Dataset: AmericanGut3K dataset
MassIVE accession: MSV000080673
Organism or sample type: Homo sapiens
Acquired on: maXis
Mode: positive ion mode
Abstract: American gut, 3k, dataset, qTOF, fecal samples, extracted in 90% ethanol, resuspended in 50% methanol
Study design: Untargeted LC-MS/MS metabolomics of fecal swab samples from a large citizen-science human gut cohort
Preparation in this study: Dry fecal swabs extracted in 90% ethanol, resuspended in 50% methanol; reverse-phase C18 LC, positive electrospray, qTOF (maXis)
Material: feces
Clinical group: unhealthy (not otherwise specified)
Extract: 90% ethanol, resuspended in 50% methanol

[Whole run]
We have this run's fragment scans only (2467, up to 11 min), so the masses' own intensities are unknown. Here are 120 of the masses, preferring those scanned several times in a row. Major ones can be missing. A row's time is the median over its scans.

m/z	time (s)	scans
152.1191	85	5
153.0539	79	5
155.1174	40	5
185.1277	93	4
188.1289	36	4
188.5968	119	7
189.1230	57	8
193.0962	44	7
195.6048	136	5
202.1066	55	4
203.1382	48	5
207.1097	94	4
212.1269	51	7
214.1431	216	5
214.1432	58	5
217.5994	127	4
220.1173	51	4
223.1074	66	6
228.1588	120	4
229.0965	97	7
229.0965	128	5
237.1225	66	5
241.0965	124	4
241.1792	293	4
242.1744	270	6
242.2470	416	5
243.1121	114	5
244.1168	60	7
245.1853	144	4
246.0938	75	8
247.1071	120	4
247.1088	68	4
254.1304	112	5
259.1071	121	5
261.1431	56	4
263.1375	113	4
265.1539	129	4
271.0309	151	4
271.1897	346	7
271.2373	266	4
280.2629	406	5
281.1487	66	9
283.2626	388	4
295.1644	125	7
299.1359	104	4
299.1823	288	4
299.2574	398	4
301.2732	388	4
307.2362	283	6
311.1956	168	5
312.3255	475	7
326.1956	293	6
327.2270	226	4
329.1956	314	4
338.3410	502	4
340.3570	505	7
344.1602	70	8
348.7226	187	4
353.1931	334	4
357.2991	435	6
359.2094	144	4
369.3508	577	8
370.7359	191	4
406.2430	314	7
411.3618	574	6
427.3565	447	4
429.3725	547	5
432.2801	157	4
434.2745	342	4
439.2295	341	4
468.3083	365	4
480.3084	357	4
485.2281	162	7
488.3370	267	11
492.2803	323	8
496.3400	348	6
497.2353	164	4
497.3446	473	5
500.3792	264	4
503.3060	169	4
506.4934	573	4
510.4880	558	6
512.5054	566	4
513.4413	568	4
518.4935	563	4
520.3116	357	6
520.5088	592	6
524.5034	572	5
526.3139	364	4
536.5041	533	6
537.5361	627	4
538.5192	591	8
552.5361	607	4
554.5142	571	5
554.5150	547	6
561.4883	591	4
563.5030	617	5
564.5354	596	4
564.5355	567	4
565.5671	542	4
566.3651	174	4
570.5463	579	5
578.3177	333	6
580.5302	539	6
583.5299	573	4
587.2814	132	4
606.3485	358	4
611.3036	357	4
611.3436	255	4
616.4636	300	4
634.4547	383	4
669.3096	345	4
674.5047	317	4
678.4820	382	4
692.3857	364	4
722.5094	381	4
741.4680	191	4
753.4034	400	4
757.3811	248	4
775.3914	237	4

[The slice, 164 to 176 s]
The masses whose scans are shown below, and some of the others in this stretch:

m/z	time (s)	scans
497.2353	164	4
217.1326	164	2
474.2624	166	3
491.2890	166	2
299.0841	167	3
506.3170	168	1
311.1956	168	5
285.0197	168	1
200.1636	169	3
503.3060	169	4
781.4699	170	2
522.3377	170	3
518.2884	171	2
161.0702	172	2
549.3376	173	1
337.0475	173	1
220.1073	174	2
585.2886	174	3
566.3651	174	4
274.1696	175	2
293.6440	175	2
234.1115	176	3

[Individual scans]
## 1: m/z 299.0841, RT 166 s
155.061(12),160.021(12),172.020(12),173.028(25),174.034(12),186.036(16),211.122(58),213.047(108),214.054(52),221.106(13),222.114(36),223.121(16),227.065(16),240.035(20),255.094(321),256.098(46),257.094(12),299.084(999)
Tentative composition C16H15N2O2S+.
Assigned peaks: 186.036 C11H8NS+; 211.122 C14H15N2+ (loss of C2O2S); 213.047 C12H9N2S+ (loss of C4H6O2); 214.054 C12H10N2S+•; 221.106 C15H13N2+ (loss of CH2O2S); 222.114 C15H14N2+•; 255.094 C15H15N2S+ (loss of CO2); 299.084 precursor

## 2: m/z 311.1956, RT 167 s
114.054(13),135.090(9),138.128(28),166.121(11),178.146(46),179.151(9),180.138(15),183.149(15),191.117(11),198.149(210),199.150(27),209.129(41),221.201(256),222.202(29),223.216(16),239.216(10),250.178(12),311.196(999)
Formula candidates: C16H27N2O4+ 0.60. If right, neutral C16H26N2O4, [M+H]+. If C16H27N2O4+: fragments: 250.178 C15H24NO2+, 223.216 C14H27N2+, 221.201 C14H25N2+, 209.129 C11H17N2O2+, 198.149 C11H20NO2+, 191.117 C11H15N2O+, 183.149 C10H19N2O+, 180.138 C11H18NO+, 138.128 C9H16N+, 114.054 C5H8NO2+.

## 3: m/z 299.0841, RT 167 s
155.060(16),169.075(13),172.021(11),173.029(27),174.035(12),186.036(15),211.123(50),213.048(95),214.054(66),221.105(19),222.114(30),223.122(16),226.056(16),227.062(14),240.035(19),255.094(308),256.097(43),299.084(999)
Tentative composition C16H15N2O2S+.
Assigned peaks: 155.060 C10H7N2+; 169.075 C11H9N2+; 186.036 C11H8NS+; 211.123 C14H15N2+ (loss of C2O2S); 213.048 C12H9N2S+ (loss of C4H6O2); 223.122 C15H15N2+ (loss of CO2S); 227.062 C13H11N2S+ (loss of C3H4O2); 255.094 C15H15N2S+ (loss of CO2); 299.084 precursor

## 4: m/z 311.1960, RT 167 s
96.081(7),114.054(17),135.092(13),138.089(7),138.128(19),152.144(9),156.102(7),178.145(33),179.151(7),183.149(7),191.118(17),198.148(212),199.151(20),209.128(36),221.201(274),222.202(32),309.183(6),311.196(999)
Formula candidates: C16H27N2O4+ 0.65. If right, neutral C16H26N2O4, [M+H]+. If C16H27N2O4+: peaks explained: 221.201 C14H25N2+, 209.128 C11H17N2O2+, 198.148 C11H20NO2+, 191.118 C11H15N2O+, 138.128 C9H16N+, 135.092 C8H11N2+, 114.054 C5H8NO2+.

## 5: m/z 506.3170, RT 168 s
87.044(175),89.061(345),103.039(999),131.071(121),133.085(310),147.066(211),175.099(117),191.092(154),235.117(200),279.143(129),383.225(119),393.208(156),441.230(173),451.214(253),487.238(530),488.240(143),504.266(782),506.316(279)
C21H48NO12+; most likely C21H44O12 as [M+NH4]+. No structure assigned.

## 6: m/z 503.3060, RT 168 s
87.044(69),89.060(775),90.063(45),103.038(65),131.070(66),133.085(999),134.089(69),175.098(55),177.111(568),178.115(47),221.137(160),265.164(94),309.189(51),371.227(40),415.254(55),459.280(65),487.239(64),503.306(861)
Putatively undecaethylene glycol (C22H46O12, [M+H]+): OCCOCCOCCOCCOCCOCCOCCOCCOCCOCCOCCO. Class: Organic oxygen compounds / Organooxygen compounds.
Assigned peaks: 87.044 C4H7O2+; 89.060 C4H9O2+; 131.070 C6H11O3+; 133.085 C6H13O3+; 177.111 C8H17O4+; 221.137 C10H21O5+; 265.164 C12H25O6+; 459.280 C20H43O11+ (loss of C2H4O); 503.306 precursor

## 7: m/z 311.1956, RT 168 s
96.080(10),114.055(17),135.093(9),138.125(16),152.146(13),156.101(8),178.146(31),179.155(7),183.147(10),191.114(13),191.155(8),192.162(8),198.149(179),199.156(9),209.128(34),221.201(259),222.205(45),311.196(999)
Small ions: 114.055 C5H8NO2+. Formula candidates: C16H27N2O4+ 0.28.

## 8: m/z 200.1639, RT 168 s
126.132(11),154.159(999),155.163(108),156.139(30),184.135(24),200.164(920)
C11H22NO2+; most likely C11H21NO2 as [M+H]+. No structure assigned. Likely class: Carboxylic acids and derivatives.
Assigned peaks: 154.159 C10H20N+ (loss of CH2O2); 200.164 precursor

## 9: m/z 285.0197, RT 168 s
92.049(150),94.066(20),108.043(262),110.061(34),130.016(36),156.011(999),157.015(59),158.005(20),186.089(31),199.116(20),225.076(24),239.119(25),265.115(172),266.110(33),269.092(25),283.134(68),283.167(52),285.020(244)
[M+H]+ of C10H9ClN4O2S, probably Sulfachloropyridazine, Nc1ccc(S(=O)(=O)Nc2ccc(Cl)nn2)cc1. Likely class: Benzene and substituted derivatives.
Ranked candidates for C10H9ClN4O2S [M+H]+: Sulfachloropyridazine, Nc1ccc(S(=O)(=O)Nc2ccc(Cl)nn2)cc1: 87%; Sulfaclozine, Nc1ccc(S(=O)(=O)Nc2cncc(Cl)n2)cc1: 4%; other: 9%
Assigned peaks: 92.049 C6H6N+; 108.043 C6H6NO+; 156.011 C6H6NO2S+; 285.020 precursor

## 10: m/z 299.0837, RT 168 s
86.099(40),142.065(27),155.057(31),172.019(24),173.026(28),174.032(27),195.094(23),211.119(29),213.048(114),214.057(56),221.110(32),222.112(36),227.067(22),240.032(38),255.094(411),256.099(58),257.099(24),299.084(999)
Losses from the precursor: CO2 to 255.094. Small ions: 142.065 C10H8N+.

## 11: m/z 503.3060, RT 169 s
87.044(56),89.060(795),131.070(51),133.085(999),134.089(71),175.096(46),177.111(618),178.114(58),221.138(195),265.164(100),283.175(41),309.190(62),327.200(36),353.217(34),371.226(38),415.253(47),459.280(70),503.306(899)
C22H46O12, seen as [M+H]+. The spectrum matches undecaethylene glycol, OCCOCCOCCOCCOCCOCCOCCOCCOCCOCCOCCO (MSI level 2). Compound class: Organooxygen compounds.
Assigned peaks: 87.044 C4H7O2+; 89.060 C4H9O2+; 131.070 C6H11O3+; 133.085 C6H13O3+; 175.096 C8H15O4+; 177.111 C8H17O4+; 221.138 C10H21O5+; 265.164 C12H25O6+; 283.175 C12H27O7+; 327.200 C14H31O8+; 503.306 precursor

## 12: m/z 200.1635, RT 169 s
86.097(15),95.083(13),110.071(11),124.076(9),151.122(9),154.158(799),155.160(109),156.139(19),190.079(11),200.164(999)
Losses from the precursor: CH2O2 to 154.158. Small ions: 154.158 C10H20N+. Formula candidates: C11H22NO2+ 0.44.

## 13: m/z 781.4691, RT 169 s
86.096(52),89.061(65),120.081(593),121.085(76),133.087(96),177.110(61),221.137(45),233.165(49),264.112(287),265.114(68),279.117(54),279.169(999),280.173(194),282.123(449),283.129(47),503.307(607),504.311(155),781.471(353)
Small ions: 120.081 C8H10N+, 86.096 C5H12N+. Often a marker: 120.081 (phenylalanine immonium); isomers are possible.

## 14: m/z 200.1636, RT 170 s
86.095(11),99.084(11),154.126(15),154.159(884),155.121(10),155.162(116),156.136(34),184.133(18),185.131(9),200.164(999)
C11H22NO2+; most likely C11H21NO2 as [M+H]+. No structure assigned. Likely class: Carboxylic acids and derivatives.
Assigned peaks: 154.159 C10H20N+ (loss of CH2O2); 200.164 precursor

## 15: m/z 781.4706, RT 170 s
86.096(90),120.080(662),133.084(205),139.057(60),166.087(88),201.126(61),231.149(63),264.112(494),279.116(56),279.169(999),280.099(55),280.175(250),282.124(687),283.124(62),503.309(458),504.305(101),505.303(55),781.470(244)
Small ions: 120.080 C8H10N+, 86.096 C5H12N+. Often a marker: 120.080 (phenylalanine immonium); isomers are possible.

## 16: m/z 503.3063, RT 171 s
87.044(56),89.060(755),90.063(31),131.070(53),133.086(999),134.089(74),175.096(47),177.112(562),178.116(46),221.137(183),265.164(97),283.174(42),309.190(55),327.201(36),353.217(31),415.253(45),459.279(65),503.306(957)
Neutral formula C22H46O12 ([M+H]+); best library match undecaethylene glycol, SMILES OCCOCCOCCOCCOCCOCCOCCOCCOCCOCCOCCO. Regioisomers cannot be ruled out by MS2. (Organooxygen compounds).
Assigned peaks: 87.044 C4H7O2+; 89.060 C4H9O2+; 131.070 C6H11O3+; 133.086 C6H13O3+; 175.096 C8H15O4+; 177.112 C8H17O4+; 221.137 C10H21O5+; 265.164 C12H25O6+; 283.174 C12H27O7+; 327.201 C14H31O8+; 503.306 precursor

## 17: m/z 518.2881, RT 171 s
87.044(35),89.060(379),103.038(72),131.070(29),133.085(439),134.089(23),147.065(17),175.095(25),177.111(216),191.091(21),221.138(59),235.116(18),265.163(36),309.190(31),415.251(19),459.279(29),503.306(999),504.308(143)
Small ions: 103.038 C4H7O3+, 89.060 C4H9O2+. Often a marker: 89.060 (polyethylene glycol unit); isomers are possible.

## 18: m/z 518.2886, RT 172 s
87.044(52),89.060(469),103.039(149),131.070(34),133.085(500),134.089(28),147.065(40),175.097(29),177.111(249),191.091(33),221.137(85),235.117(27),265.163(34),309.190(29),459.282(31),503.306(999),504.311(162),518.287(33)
Small ions: 103.039 C4H7O3+, 89.060 C4H9O2+, 87.044 C4H7O2+. Often a marker: 89.060 (polyethylene glycol unit); isomers are possible.

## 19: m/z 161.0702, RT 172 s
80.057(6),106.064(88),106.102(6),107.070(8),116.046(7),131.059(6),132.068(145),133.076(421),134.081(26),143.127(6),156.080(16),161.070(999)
C9H9N2O+; most likely C9H8N2O as [M+H]+. No structure assigned.
Ranked candidates for C9H8N2O [M+H]+: N-(1H-indol-3-yl)formamide, O=CNc1c[nH]c2ccccc12: 20%; 4-(1,3-oxazol-5-yl)aniline, Nc1ccc(-c2cnco2)cc1: 4%; other: 76%
Assigned peaks: 106.064 C7H8N+ (loss of C2HNO); 132.068 C8H8N2+•; 133.076 C8H9N2+ (loss of CO); 161.070 precursor

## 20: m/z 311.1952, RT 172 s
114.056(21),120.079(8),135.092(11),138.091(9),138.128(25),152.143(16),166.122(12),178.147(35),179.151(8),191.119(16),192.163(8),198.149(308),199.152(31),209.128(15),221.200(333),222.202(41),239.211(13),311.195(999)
Small ions: 138.128 C9H16N+. Formula candidates: C16H27N2O4+ 0.24.

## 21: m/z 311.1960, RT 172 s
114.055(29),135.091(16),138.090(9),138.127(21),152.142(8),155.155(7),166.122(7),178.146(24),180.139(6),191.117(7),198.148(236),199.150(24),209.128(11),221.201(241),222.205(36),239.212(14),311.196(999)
Formula candidates: C16H27N2O4+ 0.86. If right, neutral C16H26N2O4, [M+H]+. If C16H27N2O4+: assigned ions: 239.212 C14H27N2O+, 221.201 C14H25N2+, 209.128 C11H17N2O2+, 198.148 C11H20NO2+, 138.127 C9H16N+, 135.091 C8H11N2+, 114.055 C5H8NO2+.

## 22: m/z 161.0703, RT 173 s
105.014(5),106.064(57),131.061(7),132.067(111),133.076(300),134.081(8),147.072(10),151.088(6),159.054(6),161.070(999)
C9H9N2O+; most likely C9H8N2O as [M+H]+. No structure assigned.
Ranked candidates for C9H8N2O [M+H]+: N-(1H-indol-3-yl)formamide, O=CNc1c[nH]c2ccccc12: 20%; 4-(1,3-oxazol-5-yl)aniline, Nc1ccc(-c2cnco2)cc1: 4%; other: 76%
Assigned peaks: 106.064 C7H8N+ (loss of C2HNO); 133.076 C8H9N2+ (loss of CO); 161.070 precursor

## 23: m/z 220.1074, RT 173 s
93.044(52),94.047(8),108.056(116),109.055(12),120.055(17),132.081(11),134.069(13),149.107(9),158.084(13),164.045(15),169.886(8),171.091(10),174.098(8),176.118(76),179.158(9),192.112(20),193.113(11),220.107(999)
Formula C11H13N3O2 ([M+H]+), rings plus double bonds: 7. No structure assigned.
Assigned peaks: 93.044 C5H5N2+; 108.056 C5H6N3+; 120.055 C6H6N3+; 132.081 C9H10N+ (loss of C2H4N2O2); 149.107 C9H13N2+ (loss of C2HNO2); 158.084 C10H10N2+•; 164.045 C7H6N3O2+ (loss of C4H8); 176.118 C10H14N3+ (loss of CO2); 192.112 C10H14N3O+ (loss of CO); 220.107 precursor

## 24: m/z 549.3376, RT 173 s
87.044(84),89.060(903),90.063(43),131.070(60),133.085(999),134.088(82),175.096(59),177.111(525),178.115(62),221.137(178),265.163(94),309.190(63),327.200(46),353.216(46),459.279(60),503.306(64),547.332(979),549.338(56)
Small ions: 89.060 C4H9O2+, 87.044 C4H7O2+. Often a marker: 89.060 (polyethylene glycol unit); isomers are possible.

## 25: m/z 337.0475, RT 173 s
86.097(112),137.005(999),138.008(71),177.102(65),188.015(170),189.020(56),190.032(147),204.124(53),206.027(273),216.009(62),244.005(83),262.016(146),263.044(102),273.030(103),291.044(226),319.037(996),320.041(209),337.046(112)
Losses from the precursor: H2O to 319.037, CH2O2 + H2O to 273.030, C2H5NO2 to 262.016.

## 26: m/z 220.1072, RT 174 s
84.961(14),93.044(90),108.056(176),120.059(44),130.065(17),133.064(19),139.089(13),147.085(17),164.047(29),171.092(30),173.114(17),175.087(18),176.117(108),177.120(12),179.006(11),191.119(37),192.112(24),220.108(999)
Tentative composition C11H14N3O2+.
Assigned peaks: 93.044 C5H5N2+; 108.056 C7H8O+•; 130.065 C9H8N+ (loss of C2H6N2O2); 133.064 C9H9O+ (loss of C2H5N3O); 175.087 C10H11N2O+ (loss of CH3NO); 192.112 C10H14N3O+ (loss of CO); 220.108 precursor

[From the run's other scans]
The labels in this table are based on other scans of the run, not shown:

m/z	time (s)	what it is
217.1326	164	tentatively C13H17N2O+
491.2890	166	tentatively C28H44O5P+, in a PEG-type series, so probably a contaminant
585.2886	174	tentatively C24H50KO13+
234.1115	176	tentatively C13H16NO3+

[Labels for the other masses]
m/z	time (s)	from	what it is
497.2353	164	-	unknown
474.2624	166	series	probably an ethoxylated polymer, one of a series 44.026 Da apart in neutral mass
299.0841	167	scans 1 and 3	tentatively C16H15N2O2S+
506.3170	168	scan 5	probably C21H44O12 [M+NH4]+
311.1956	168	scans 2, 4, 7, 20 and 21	unknown
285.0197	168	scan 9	likely Sulfachloropyridazine, C10H9ClN4O2S [M+H]+, often an added standard
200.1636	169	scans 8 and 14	probably C11H21NO2 [M+H]+
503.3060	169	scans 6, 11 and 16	putatively undecaethylene glycol, C22H46O12 [M+H]+, usually a lab contaminant
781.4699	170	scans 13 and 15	unknown
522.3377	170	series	probably an ethoxylated polymer, one of a series 44.026 Da apart in neutral mass
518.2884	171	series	probably an ethoxylated polymer, one of a series 44.026 Da apart in neutral mass
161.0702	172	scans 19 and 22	probably C9H8N2O [M+H]+
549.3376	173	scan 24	unknown
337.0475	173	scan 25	unknown
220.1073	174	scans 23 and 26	probably C11H13N3O2 [M+H]+
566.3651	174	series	probably an ethoxylated polymer, one of a series 44.026 Da apart in neutral mass
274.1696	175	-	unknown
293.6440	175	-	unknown